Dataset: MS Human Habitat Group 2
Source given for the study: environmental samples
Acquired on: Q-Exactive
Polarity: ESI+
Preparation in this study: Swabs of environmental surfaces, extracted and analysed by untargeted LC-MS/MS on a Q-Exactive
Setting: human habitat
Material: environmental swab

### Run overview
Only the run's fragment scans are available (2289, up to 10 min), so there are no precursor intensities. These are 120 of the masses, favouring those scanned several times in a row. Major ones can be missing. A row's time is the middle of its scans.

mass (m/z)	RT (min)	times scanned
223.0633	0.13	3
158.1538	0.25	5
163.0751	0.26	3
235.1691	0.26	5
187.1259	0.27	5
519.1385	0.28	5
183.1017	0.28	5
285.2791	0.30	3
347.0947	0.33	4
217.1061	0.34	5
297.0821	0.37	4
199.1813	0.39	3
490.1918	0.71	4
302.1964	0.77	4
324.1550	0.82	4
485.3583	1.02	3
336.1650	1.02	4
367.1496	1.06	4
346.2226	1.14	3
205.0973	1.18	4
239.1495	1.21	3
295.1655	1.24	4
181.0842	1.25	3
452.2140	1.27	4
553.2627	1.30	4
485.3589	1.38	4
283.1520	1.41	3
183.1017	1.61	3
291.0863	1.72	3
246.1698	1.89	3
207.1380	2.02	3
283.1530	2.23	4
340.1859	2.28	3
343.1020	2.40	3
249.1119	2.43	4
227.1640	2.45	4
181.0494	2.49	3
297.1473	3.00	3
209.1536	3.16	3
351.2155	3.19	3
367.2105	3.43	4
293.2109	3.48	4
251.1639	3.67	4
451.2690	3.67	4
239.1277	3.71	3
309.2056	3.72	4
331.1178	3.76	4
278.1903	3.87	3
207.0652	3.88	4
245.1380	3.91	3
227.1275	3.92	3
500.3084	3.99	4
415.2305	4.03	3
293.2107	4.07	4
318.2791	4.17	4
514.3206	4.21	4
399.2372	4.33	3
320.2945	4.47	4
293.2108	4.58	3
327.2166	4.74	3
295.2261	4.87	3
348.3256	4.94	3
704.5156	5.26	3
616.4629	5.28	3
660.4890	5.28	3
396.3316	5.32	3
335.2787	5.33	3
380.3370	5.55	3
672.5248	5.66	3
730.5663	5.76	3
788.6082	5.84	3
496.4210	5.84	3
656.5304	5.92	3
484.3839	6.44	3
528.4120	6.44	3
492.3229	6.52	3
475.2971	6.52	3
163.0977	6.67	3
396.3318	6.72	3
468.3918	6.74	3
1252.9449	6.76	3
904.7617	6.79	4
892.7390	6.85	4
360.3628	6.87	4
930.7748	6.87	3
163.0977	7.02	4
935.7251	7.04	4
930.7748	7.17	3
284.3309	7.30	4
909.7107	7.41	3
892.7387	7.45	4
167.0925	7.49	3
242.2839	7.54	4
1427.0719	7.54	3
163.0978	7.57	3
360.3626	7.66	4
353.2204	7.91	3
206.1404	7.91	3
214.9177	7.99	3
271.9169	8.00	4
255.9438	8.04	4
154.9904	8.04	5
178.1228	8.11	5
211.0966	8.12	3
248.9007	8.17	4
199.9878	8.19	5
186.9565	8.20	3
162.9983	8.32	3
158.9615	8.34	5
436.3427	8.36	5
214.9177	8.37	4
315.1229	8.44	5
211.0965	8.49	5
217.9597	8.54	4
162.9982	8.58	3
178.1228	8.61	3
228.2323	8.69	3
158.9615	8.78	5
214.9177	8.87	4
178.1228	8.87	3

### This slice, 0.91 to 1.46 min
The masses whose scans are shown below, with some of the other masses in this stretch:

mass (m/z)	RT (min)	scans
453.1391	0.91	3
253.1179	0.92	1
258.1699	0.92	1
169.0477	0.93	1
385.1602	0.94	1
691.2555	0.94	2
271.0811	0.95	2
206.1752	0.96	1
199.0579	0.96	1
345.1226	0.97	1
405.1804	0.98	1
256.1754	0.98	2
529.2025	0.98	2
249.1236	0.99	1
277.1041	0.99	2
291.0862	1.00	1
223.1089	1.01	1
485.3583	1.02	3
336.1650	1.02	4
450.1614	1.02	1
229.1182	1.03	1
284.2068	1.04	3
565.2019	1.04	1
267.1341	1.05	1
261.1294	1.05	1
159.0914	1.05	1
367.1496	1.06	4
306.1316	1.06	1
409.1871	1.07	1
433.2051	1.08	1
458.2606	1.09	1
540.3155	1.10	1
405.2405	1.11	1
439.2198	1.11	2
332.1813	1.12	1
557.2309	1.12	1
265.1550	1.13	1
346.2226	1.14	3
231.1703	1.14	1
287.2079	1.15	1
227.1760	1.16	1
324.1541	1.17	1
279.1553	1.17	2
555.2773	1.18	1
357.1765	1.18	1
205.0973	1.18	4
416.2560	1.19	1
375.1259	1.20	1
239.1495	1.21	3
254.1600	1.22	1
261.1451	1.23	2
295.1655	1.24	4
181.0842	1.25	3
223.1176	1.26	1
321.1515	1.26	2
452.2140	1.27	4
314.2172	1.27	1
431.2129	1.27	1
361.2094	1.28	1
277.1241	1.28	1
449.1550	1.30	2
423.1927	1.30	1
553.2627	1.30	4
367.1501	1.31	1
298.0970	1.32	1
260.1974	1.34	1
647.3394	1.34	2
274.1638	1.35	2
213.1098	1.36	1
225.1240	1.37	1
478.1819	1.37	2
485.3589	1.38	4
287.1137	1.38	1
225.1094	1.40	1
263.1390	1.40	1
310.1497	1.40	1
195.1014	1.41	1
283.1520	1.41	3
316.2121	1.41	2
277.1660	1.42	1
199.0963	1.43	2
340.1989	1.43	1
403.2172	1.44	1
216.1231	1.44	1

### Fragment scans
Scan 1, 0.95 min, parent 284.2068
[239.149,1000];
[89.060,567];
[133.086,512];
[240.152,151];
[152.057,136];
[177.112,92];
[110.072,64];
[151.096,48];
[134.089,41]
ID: Tentatively 3,6,9,12,15-Pentaoxaheptadecan-1-ol, CCOCCOCCOCCOCCOCCO (C12H26O6, [M+NH4]+). Estimated probability 0.53. Class: Organooxygen compounds.
Possible structures for C12H26O6 [M+NH4]+ (probability): 3,6,9,12,15-Pentaoxaheptadecan-1-ol, CCOCCOCCOCCOCCOCCO (0.53); other (0.47)
Annotated peaks: 89.060 C4H9O2+; 151.096 C6H15O4+ (loss of C6H15NO2); 239.149 C10H23O6+ (loss of C2H7N)

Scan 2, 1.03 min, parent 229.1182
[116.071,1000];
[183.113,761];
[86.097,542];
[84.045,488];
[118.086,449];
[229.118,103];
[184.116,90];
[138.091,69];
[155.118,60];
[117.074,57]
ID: Tentative: Pyroglutamylvaline (C10H16N2O4, [M+H]+), CC(C)C(NC(=O)C1CCC(=O)N1)C(=O)O, or a close isomer. (Carboxylic acids and derivatives).
Annotated peaks: 84.045 C4H6NO+ (loss of C6H11NO3); 86.097 C5H12N+ (loss of C5H5NO4); 116.071 C5H10NO2+ (loss of C5H7NO2); 118.086 C5H12NO2+ (loss of C5H5NO2); 138.091 C8H12NO+ (loss of C2H5NO3); 155.118 C8H15N2O+ (loss of C2H2O3); 183.113 C9H15N2O2+ (loss of CH2O2); 229.118 precursor

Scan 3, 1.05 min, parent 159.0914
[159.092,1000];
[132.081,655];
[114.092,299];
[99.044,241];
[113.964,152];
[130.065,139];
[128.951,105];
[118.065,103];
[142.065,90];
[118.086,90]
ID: C10H11N2+; most likely C10H10N2 as [M+H]+. No structure assigned. Estimated probability 0.89.
Possible structures for C10H10N2 [M+H]+ (probability): 2-(1H-indol-3-yl)ethanimine, N=CCc1c[nH]c2ccccc12 (0.35); 1,2,3,4-tetrahydropyrrolo[2,3-b]indole, c1ccc2c3c([nH]c2c1)NCC3 (0.05); other (0.60)
Annotated peaks: 118.065 C8H8N+ (loss of C2H3N); 130.065 C9H8N+ (loss of CH3N); 132.081 C9H10N+ (loss of HCN); 142.065 C10H8N+ (loss of NH3); 159.092 precursor

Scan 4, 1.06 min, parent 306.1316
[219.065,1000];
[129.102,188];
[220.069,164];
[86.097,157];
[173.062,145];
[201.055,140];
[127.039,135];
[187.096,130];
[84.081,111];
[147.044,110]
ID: Best ion formula, uncertain: C16H20NO5+. Estimated probability 0.76.
Annotated peaks: 84.081 C5H10N+; 86.097 C5H12N+; 127.039 C6H7O3+ (loss of C10H13NO2); 147.044 C9H7O2+ (loss of C7H13NO3); 187.096 C9H15O4+ (loss of C7H5NO); 201.055 C12H9O3+ (loss of C4H11NO2); 219.065 C12H11O4+ (loss of C4H9NO)

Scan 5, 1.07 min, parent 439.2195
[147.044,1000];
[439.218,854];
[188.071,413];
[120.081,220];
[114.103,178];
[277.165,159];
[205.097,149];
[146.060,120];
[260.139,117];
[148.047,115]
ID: C20H31N4O7+; most likely C20H30N4O7 as [M+H]+. No structure assigned. A better scan would help confirm this. Estimated probability 0.87.
Possible structures for C20H30N4O7 [M+H]+ (probability): N=C(N)NCCCCNC(=O)C=Cc1ccc(OC2OC(CO)C(O)C(O)C2O)cc1 (in silico) (0.17); other (0.83)
Annotated peaks: 114.103 C5H12N3+; 120.081 C8H10N+; 146.060 C9H8NO+; 147.044 C9H7O2+; 188.071 C11H10NO2+; 205.097 C11H13N2O2+; 260.139 C14H18N3O2+ (loss of C6H13NO5); 277.165 C14H21N4O2+ (loss of C6H10O5); 439.218 precursor

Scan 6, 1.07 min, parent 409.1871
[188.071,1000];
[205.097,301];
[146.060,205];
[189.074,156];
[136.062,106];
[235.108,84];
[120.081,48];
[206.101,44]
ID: The ion is C22H25N4O4+. Estimated probability 0.99. Class: Indoles and derivatives.
Annotated peaks: 120.081 C8H10N+; 146.060 C9H8NO+; 188.071 C11H10NO2+; 205.097 C11H13N2O2+; 235.108 C12H15N2O3+ (loss of C10H10N2O)

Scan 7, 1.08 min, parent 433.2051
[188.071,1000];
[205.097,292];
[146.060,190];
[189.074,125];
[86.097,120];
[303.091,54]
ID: C21H29N4O6+; most likely C21H28N4O6 as [M+H]+. No structure assigned. Estimated probability 0.95.
Annotated peaks: 86.097 C5H12N+; 146.060 C9H8NO+; 188.071 C11H10NO2+; 205.097 C11H13N2O2+

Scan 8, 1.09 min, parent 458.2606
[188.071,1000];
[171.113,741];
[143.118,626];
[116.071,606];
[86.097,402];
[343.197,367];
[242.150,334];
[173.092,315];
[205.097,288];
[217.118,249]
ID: C20H36N5O7+; most likely C20H35N5O7 as [M+H]+. No structure assigned. Estimated probability 0.94.
Annotated peaks: 86.097 C5H12N+; 116.071 C5H10NO2+; 143.118 C7H15N2O+; 171.113 C8H15N2O2+; 173.092 C7H13N2O3+; 188.071 C11H10NO2+; 205.097 C11H13N2O2+; 217.118 C9H17N2O4+; 242.150 C11H20N3O3+; 343.197 C15H27N4O5+ (loss of C5H9NO2)

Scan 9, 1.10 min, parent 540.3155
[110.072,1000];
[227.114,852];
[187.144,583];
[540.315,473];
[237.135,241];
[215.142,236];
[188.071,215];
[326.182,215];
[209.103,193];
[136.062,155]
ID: By mass alone: 136.062 C5H6N5+. Often a marker: 136.062 (protonated adenine); isomers are possible.

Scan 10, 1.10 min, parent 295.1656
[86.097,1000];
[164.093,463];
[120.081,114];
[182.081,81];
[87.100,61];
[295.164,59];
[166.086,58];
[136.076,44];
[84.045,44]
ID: C15H23N2O4+; most likely C15H22N2O4 as [M+H]+. No structure assigned. Estimated probability 0.98. Class: Carboxylic acids and derivatives.
Possible structures for C15H22N2O4 [M+H]+ (probability): Ile-Tyr, CCC(C)C(N)C(=O)NC(Cc1ccc(O)cc1)C(=O)O (0.27); H-Leu-Tyr-OH, CC(C)CC(N)C(=O)NC(Cc1ccc(O)cc1)C(=O)O (0.11); other (0.62)
Annotated peaks: 84.045 C4H6NO+; 86.097 C5H12N+; 120.081 C8H10N+ (loss of C7H13NO4); 136.076 C8H10NO+ (loss of C7H13NO3); 166.086 C9H12NO2+ (loss of C6H11NO2); 182.081 C9H12NO3+ (loss of C6H11NO); 295.164 precursor

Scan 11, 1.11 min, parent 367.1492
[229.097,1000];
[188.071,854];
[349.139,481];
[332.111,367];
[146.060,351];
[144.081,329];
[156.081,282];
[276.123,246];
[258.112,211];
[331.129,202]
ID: [M+H]+ of C17H22N2O7; probably 1-beta-D-Glucopyranosyl-L-tryptophan, NC(Cc1cn(C2OC(CO)C(O)C(O)C2O)c2ccccc12)C(=O)O or a near isomer. Estimated probability 0.85.
Annotated peaks: 144.081 C10H10N+; 146.060 C9H8NO+; 156.081 C11H10N+; 188.071 C11H10NO2+ (loss of C6H13NO5); 229.097 C13H13N2O2+ (loss of C4H10O5); 258.112 C15H16NO3+ (loss of C2H7NO4); 276.123 C15H18NO4+ (loss of C2H5NO3); 331.129 C17H19N2O5+ (loss of 2 H2O); 349.139 C17H21N2O6+ (loss of H2O)

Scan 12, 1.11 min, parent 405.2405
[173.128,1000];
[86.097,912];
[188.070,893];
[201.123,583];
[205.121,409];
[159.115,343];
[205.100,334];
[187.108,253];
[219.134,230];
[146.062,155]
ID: By mass alone: 86.097 C5H12N+. Often a marker: 86.097 (leucine or isoleucine immonium); isomers are possible.

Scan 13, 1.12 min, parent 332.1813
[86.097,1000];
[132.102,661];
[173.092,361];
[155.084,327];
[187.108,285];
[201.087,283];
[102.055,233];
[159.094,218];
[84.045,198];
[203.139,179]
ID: C14H26N3O6+; most likely C14H25N3O6 as [M+H]+. No structure assigned. Estimated probability 0.96.
Annotated peaks: 84.045 C4H6NO+; 86.097 C5H12N+; 102.055 C4H8NO2+; 132.102 C6H14NO2+; 173.092 C7H13N2O3+ (loss of C7H13NO3); 187.108 C8H15N2O3+ (loss of C6H11NO3); 201.087 C8H13N2O4+ (loss of C6H13NO2); 203.139 C9H19N2O3+ (loss of C5H7NO3)

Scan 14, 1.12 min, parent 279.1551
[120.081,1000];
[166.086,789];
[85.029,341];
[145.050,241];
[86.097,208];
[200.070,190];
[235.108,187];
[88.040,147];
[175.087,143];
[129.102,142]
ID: Best ion formula, uncertain: C11H23N2O6+. This ion alone may not settle the call. Estimated probability 0.63.
Annotated peaks: 85.029 C4H5O2+ (loss of C7H18N2O4); 86.097 C5H12N+ (loss of C6H11NO6); 88.040 C3H6NO2+ (loss of C8H17NO4); 120.081 C8H10N+; 129.102 C6H13N2O+ (loss of C5H10O5); 145.050 C6H9O4+ (loss of C5H14N2O2); 166.086 C9H12NO2+; 175.087 C10H11N2O+

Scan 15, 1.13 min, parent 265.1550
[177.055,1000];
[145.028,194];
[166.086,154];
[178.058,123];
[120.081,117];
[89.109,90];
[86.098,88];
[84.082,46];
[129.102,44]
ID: [M+H]+ of C14H20N2O3: Feruloylputrescine, COc1cc(C=CC(=O)NCCCCN)ccc1O. Estimated probability 0.93. Class: Cinnamic acids and derivatives.
Possible structures for C14H20N2O3 [M+H]+ (probability): Feruloylputrescine, COc1cc(C=CC(=O)NCCCCN)ccc1O (0.93); other (0.07)
Annotated peaks: 120.081 C8H10N+ (loss of C6H11NO3); 129.102 C6H13N2O+ (loss of C8H8O2); 145.028 C9H5O2+; 166.086 C9H12NO2+ (loss of C5H9NO); 177.055 C10H9O3+ feruloyl acylium

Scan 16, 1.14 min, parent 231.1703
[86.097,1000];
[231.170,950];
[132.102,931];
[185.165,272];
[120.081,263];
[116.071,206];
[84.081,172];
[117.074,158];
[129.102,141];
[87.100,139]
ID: The ion is C11H23N2O3+. Estimated probability 1.00. Class: Carboxylic acids and derivatives.
Annotated peaks: 84.081 C5H10N+ (loss of C6H13NO3); 86.097 C5H12N+ (loss of C6H11NO3); 116.071 C5H10NO2+ (loss of C6H13NO); 120.081 C8H10N+; 129.102 C6H13N2O+ (loss of C5H10O2); 132.102 C6H14NO2+ (loss of C5H9NO); 185.165 C10H21N2O+ (loss of CH2O2); 231.170 precursor

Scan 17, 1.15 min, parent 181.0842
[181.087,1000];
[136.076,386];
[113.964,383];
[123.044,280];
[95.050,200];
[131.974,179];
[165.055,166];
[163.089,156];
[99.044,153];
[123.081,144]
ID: By mass alone: 123.081 C8H11O+, 123.044 C7H7O2+, 99.044 C5H7O2+.

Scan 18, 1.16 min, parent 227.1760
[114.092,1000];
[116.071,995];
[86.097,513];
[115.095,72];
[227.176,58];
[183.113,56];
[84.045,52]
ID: The ion is C12H23N2O2+. Estimated probability 0.92. Class: Carboxylic acids and derivatives.
Annotated peaks: 84.045 C4H6NO+ (loss of C8H17NO); 86.097 C5H12N+ (loss of C7H11NO2); 114.092 C6H12NO+ (loss of C6H11NO); 116.071 C5H10NO2+ (loss of C7H13N); 183.113 C9H15N2O2+ (loss of C3H8); 227.176 precursor

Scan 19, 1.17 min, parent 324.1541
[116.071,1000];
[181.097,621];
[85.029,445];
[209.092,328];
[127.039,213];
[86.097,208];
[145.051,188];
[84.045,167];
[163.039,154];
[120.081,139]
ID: C15H22N3O5+; most likely C15H21N3O5 as [M+H]+. No structure assigned. Estimated probability 0.91.
Possible structures for C15H21N3O5 [M+H]+ (probability): O=C1CCC(C(=O)N2CCCC2C(=O)N2CCCC2C(=O)O)N1 (in silico) (0.15); other (0.85)
Annotated peaks: 84.045 C4H6NO+; 85.029 C4H5O2+; 86.097 C5H12N+; 116.071 C5H10NO2+; 120.081 C8H10N+; 127.039 C6H7O3+ (loss of C9H15N3O2); 145.051 C9H7NO+•; 163.039 C9H7O3+ (loss of C6H15N3O2); 181.097 C9H13N2O2+ (loss of C6H9NO3); 209.092 C10H13N2O3+ (loss of C5H9NO2)

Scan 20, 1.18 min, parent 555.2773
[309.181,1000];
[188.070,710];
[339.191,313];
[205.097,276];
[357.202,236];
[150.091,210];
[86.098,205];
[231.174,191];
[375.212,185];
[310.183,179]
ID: Losses from the precursor: C12H20O10 to 231.174. By mass alone: 150.091 C9H12NO+.

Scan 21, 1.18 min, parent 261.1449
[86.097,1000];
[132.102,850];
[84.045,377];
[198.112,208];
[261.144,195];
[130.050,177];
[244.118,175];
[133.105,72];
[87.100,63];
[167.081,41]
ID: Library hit: gamma-Glutamylleucine; C11H20N2O5; [M+H]+; CC(C)CC(N=C(O)CCC(N)C(=O)O)C(=O)O. Stereochemistry is not determined. (Organic acids and derivatives > Carboxylic acids and derivatives).
Annotated peaks: 84.045 C4H6NO+ (loss of C7H15NO4); 86.097 C5H12N+ (loss of C6H9NO5); 130.050 C5H8NO3+ (loss of C6H13NO2); 132.102 C6H14NO2+ (loss of C5H7NO3); 198.112 C10H16NO3+ (loss of CH5NO2); 244.118 C11H18NO5+ (loss of NH3); 261.144 precursor

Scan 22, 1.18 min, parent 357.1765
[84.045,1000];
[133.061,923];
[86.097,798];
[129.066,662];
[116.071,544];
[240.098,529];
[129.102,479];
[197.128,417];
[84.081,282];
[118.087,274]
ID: By mass alone: 129.102 C6H13N2O+, 129.066 C5H9N2O2+, 118.087 C5H12NO2+, 116.071 C5H10NO2+, 86.097 C5H12N+, 84.081 C5H10N+, 84.045 C4H6NO+. Often a marker: 86.097 (leucine or isoleucine immonium), 84.081 (lysine or pipecolate immonium), 84.045 (glutamate or glutamine fragment); isomers are possible. Ranked ion formulas (unconfirmed): C15H25N4O6+, score 0.25.

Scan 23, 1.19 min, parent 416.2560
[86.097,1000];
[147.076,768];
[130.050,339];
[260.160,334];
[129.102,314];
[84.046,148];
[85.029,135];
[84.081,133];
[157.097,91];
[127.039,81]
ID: By mass alone: 157.097 C7H13N2O2+, 147.076 C5H11N2O3+, 130.050 C5H8NO3+, 129.102 C6H13N2O+, 127.039 C6H7O3+, 86.097 C5H12N+, 85.029 C4H5O2+, 84.081 C5H10N+. Often a marker: 86.097 (leucine or isoleucine immonium); isomers are possible.

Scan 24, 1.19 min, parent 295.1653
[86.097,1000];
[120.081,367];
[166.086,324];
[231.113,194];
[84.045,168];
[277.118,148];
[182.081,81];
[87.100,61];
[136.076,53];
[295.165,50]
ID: [M+H]+ of C15H22N2O4; a weak lead is H-Leu-Tyr-OH, CC(C)CC(N)C(=O)NC(Cc1ccc(O)cc1)C(=O)O or something close to it. Estimated probability 0.55. Class: Carboxylic acids and derivatives.
Annotated peaks: 84.045 C4H6NO+; 86.097 C5H12N+; 120.081 C8H10N+ (loss of C7H13NO4); 136.076 C8H10NO+ (loss of C7H13NO3); 166.086 C9H12NO2+ (loss of C6H11NO2); 182.081 C9H12NO3+ (loss of C6H11NO); 231.113 C13H15N2O2+; 295.165 precursor

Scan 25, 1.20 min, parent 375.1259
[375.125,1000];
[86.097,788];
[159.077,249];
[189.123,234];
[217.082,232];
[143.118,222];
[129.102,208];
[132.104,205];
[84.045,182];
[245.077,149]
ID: By mass alone: 159.077 C6H11N2O3+, 143.118 C7H15N2O+, 129.102 C6H13N2O+, 86.097 C5H12N+, 84.045 C4H6NO+. Often a marker: 86.097 (leucine or isoleucine immonium), 84.045 (glutamate or glutamine fragment); isomers are possible.

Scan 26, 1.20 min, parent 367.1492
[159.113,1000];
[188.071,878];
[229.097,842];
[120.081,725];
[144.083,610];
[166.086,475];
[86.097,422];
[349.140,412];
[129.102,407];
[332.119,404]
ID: C17H23N2O7+; most likely C17H22N2O7 as [M+H]+. No structure assigned. Estimated probability 0.93.
Possible structures for C17H22N2O7 [M+H]+ (probability): 1-beta-D-Glucopyranosyl-L-tryptophan, NC(Cc1cn(C2OC(CO)C(O)C(O)C2O)c2ccccc12)C(=O)O (0.08); Tryptophan 2-C-mannoside, NC(Cc1c(C2OC(CO)C(O)C(O)C2O)[nH]c2ccccc12)C(=O)O (0.05); other (0.87)
Annotated peaks: 86.097 C5H12N+; 120.081 C8H10N+; 129.102 C6H13N2O+; 159.113 C7H15N2O2+; 166.086 C9H12NO2+; 188.071 C11H10NO2+ (loss of C6H13NO5); 229.097 C13H13N2O2+ (loss of C4H10O5); 349.140 C17H21N2O6+ (loss of H2O)

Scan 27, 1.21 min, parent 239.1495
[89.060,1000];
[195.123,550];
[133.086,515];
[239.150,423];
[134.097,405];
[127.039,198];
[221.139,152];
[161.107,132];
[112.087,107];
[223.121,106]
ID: [M+H]+ of C10H22O6; a weak lead is pentaethylene glycol, OCCOCCOCCOCCOCCO or something close to it. A better scan would help confirm this. Estimated probability 0.54.
Possible structures for C10H22O6 [M+H]+ (probability): pentaethylene glycol, OCCOCCOCCOCCOCCO (0.38); other (0.62)
Annotated peaks: 89.060 C4H9O2+ (loss of C6H14O4); 127.039 C6H7O3+; 195.123 C8H19O5+ (loss of C2H4O); 221.139 C10H21O5+ (loss of H2O); 239.150 precursor

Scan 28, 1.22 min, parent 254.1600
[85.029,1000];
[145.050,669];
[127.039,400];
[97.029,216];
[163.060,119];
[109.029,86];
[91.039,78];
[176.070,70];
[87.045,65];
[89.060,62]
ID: C10H24NO6+; most likely C10H20O6 as [M+NH4]+. No structure assigned. Estimated probability 0.96.
Possible structures for C10H20O6 [M+NH4]+ (probability): Butyl-a-glucopyranoside, CCCCOC1OC(CO)C(O)C(O)C1O (0.10); 2-(hydroxymethyl)-6-(2-methylpropoxy)oxane-3,4,5-triol, CC(C)COC1OC(CO)C(O)C(O)C1O (0.05); 2-butan-2-yloxy-6-(hydroxymethyl)oxane-3,4,5-triol, CCC(C)OC1OC(CO)C(O)C(O)C1O (0.04); other (0.81)
Annotated peaks: 85.029 C4H5O2+; 87.045 C4H7O2+; 89.060 C4H9O2+ (loss of C6H15NO4); 91.039 C3H7O3+ (loss of C7H17NO3); 97.029 C5H5O2+; 109.029 C6H5O2+; 127.039 C6H7O3+

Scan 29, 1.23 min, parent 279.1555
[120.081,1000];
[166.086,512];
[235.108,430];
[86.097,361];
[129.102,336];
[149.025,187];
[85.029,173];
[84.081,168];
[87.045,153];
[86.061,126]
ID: By mass alone: 129.102 C6H13N2O+, 87.045 C4H7O2+, 86.097 C5H12N+, 86.061 C4H8NO+, 85.029 C4H5O2+, 84.081 C5H10N+. Often a marker: 86.097 (leucine or isoleucine immonium), 84.081 (lysine or pipecolate immonium); isomers are possible. Ranked ion formulas (unconfirmed): C12H19N6O2+, score 0.32.

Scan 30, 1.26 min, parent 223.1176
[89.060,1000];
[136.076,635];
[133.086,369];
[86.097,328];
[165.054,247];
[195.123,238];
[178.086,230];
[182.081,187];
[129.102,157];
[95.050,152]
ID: Losses from the precursor: CO to 195.123. By mass alone: 136.076 C8H10NO+, 129.102 C6H13N2O+, 95.050 C6H7O+, 89.060 C4H9O2+, 86.097 C5H12N+. Often a marker: 136.076 (tyrosine immonium), 89.060 (polyethylene glycol unit), 86.097 (leucine or isoleucine immonium); isomers are possible.

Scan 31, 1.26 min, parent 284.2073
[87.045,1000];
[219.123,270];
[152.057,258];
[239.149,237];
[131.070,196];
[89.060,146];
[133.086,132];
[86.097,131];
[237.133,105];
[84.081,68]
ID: Best ion formula, uncertain: C12H30NO6+. Estimated probability 0.63.
Possible structures for C12H26O6 [M+NH4]+ (probability): 3,6,9,12,15-Pentaoxaheptadecan-1-ol, CCOCCOCCOCCOCCOCCO (0.18); CCOC(COCCOCCOCCO)OCC (in silico) (0.03); other (0.79)
Annotated peaks: 87.045 C4H7O2+; 89.060 C4H9O2+; 131.070 C6H11O3+; 239.149 C10H23O6+ (loss of C2H7N)

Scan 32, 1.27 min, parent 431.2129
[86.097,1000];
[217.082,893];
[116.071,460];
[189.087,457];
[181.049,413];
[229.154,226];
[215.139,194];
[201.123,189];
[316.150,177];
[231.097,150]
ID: Best ion formula, uncertain: C18H31N4O8+. The call may need more than this one scan. Estimated probability 0.55.
Annotated peaks: 86.097 C5H12N+; 116.071 C5H10NO2+; 181.049 C9H9O4+; 189.087 C7H13N2O4+; 201.123 C9H17N2O3+; 215.139 C10H19N2O3+; 217.082 C8H13N2O5+; 229.154 C11H21N2O3+; 231.097 C9H15N2O5+; 316.150 C13H22N3O6+ (loss of C5H9NO2)

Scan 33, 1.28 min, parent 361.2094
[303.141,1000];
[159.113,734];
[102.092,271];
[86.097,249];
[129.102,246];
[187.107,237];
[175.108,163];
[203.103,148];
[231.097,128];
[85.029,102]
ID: Best ion formula, uncertain: C20H29N2O4+. Estimated probability 0.75.
Annotated peaks: 85.029 C4H5O2+; 86.097 C5H12N+; 102.092 C5H12NO+; 129.102 C6H13N2O+; 159.113 C7H15N2O2+; 175.108 C7H15N2O3+ (loss of C13H14O); 187.107 C8H15N2O3+ (loss of C12H14O); 203.103 C8H15N2O4+ (loss of C12H14)

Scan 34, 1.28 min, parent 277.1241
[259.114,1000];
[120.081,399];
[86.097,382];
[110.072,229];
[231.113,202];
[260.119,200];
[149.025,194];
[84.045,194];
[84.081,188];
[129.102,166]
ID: Losses from the precursor: H2O to 259.114. By mass alone: 86.097 C5H12N+, 84.081 C5H10N+, 84.045 C4H6NO+. Often a marker: 86.097 (leucine or isoleucine immonium), 84.081 (lysine or pipecolate immonium), 84.045 (glutamate or glutamine fragment); isomers are possible.

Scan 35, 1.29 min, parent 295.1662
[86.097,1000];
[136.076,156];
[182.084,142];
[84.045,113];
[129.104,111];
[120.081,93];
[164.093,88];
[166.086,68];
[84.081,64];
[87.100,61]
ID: [M+H]+ of C15H22N2O4; a weak lead is H-Leu-Tyr-OH, CC(C)CC(N)C(=O)NC(Cc1ccc(O)cc1)C(=O)O or something close to it. Estimated probability 0.54. Class: Carboxylic acids and derivatives.
Annotated peaks: 84.045 C4H6NO+; 84.081 C5H10N+; 86.097 C5H12N+; 120.081 C8H10N+ (loss of C7H13NO4); 136.076 C8H10NO+ (loss of C7H13NO3); 166.086 C9H12NO2+ (loss of C6H11NO2); 182.084 C12H10N2+•

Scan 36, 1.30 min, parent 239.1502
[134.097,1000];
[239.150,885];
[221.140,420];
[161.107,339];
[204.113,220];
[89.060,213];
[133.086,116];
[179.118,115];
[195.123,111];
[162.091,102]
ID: Best ion formula, uncertain: C10H23O6+. A better scan would help confirm this.

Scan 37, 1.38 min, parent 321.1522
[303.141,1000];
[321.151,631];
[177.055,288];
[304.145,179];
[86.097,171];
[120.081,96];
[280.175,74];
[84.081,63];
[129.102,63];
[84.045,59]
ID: Losses from the precursor: H2O to 303.141. By mass alone: 120.081 C8H10N+, 86.097 C5H12N+, 84.081 C5H10N+, 84.045 C4H6NO+. Often a marker: 86.097 (leucine or isoleucine immonium); isomers are possible.

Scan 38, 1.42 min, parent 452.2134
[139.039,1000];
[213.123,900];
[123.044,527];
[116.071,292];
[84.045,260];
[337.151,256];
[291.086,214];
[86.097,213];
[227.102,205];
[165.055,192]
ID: C20H30N5O7+; most likely C20H29N5O7 as [M+H]+. No structure assigned. Estimated probability 0.90.
Possible structures for C20H29N5O7 [M+H]+ (probability): NC(=O)CCC(NC(=O)C1CCC(=O)N1)C(=O)N1CCCC1C(=O)N1CCCC1C(=O)O (in silico) (0.13); other (0.87)
Annotated peaks: 84.045 C4H6NO+; 86.097 C5H12N+; 116.071 C5H10NO2+; 123.044 C7H7O2+; 139.039 C7H7O3+; 165.055 C9H9O3+; 213.123 C10H17N2O3+; 227.102 C10H15N2O4+; 291.086 C15H15O6+ (loss of C5H15N5O); 337.151 C15H21N4O5+ (loss of C5H9NO2)

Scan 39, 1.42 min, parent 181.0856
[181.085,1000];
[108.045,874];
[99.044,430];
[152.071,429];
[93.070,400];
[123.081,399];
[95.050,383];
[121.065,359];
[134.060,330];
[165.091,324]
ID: Losses from the precursor: C2H4O2 to 121.065. By mass alone: 123.081 C8H11O+, 121.065 C8H9O+, 108.045 C6H6NO+, 99.044 C5H7O2+, 95.050 C6H7O+, 93.070 C7H9+.

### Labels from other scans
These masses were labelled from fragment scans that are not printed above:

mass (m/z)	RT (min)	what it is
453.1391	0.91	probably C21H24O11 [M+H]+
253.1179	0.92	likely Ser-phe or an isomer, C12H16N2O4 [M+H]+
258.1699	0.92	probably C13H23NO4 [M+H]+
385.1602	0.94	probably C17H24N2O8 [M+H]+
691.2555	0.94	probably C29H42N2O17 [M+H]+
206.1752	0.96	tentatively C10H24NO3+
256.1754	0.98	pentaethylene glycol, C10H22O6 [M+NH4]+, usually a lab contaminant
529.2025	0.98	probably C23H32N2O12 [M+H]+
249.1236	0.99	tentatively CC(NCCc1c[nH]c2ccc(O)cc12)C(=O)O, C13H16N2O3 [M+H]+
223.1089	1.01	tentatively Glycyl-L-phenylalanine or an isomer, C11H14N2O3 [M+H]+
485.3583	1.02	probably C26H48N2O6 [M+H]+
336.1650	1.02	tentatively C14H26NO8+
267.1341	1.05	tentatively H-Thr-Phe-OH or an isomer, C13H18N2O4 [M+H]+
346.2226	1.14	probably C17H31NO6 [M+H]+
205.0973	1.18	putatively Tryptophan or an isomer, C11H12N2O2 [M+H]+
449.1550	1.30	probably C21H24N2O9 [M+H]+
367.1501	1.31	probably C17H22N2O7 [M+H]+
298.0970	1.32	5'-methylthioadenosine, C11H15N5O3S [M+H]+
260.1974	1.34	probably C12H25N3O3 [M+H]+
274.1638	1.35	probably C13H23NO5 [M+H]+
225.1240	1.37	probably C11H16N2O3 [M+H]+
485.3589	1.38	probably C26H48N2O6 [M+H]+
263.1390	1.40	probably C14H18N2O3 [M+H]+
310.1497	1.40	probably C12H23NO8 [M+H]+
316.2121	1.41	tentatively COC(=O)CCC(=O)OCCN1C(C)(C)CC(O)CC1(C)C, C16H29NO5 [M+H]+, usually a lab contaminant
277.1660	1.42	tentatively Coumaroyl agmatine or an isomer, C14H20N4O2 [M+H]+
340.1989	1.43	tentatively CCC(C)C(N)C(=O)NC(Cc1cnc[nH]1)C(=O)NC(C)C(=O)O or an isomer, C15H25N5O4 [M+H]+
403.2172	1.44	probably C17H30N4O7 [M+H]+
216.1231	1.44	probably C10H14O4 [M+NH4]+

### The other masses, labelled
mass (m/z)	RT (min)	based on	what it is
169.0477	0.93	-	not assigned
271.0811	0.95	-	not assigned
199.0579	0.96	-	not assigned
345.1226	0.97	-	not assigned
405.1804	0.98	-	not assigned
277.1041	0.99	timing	probably [M+K]+ of the molecule that gives 256.1754 (pentaethylene glycol), usually a lab contaminant
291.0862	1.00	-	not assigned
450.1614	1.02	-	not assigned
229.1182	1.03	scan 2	tentatively Pyroglutamylvaline or an isomer, C10H16N2O4 [M+H]+
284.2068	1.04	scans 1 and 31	tentatively 3,6,9,12,15-Pentaoxaheptadecan-1-ol, C12H26O6 [M+NH4]+, usually a lab contaminant
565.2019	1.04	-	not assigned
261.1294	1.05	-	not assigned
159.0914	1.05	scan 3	probably C10H10N2 [M+H]+
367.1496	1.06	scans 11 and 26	likely 1-beta-D-Glucopyranosyl-L-tryptophan or an isomer, C17H22N2O7 [M+H]+
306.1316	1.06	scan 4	tentatively C16H20NO5+
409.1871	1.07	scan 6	C22H25N4O4+
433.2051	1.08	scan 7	probably C21H28N4O6 [M+H]+
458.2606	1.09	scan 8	probably C20H35N5O7 [M+H]+
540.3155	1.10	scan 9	not assigned
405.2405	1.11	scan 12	not assigned
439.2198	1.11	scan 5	probably C20H30N4O7 [M+H]+
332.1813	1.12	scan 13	probably C14H25N3O6 [M+H]+
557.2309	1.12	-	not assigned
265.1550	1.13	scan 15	Feruloylputrescine, C14H20N2O3 [M+H]+
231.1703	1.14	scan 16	C11H23N2O3+
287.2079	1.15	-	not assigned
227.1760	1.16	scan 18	C12H23N2O2+
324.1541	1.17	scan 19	probably C15H21N3O5 [M+H]+
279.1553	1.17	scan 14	tentatively C11H23N2O6+
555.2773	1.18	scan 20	not assigned
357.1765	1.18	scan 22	not assigned
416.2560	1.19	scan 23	not assigned
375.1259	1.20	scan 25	not assigned
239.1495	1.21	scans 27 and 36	tentatively pentaethylene glycol or an isomer, C10H22O6 [M+H]+, usually a lab contaminant
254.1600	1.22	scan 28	probably C10H20O6 [M+NH4]+
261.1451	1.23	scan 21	putatively gamma-Glutamylleucine or an isomer, C11H20N2O5 [M+H]+
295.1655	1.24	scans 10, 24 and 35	tentatively H-Leu-Tyr-OH or an isomer, C15H22N2O4 [M+H]+
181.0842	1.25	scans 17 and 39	not assigned
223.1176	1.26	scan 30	not assigned
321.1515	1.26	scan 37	not assigned
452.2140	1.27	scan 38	probably C20H29N5O7 [M+H]+
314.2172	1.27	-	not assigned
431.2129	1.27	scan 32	tentatively C18H31N4O8+
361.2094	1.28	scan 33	tentatively C20H29N2O4+
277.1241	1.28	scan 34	not assigned
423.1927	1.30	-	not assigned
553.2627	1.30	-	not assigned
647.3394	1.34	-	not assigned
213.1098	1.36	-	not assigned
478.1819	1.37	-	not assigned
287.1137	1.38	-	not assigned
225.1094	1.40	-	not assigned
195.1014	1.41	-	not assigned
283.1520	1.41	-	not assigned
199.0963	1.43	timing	probably [M+H]+ of the molecule that gives 216.1231 (C10H14O4)

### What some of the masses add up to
- At 0.98 min, 2 masses probably come from one molecule, pentaethylene glycol (C10H22O6), usually a lab contaminant: 256.1754 [M+NH4]+ and 277.1041 [M+K]+.
- At 1.44 min, 2 masses probably come from one molecule, C10H14O4: 216.1231 [M+NH4]+ and 199.0963 [M+H]+.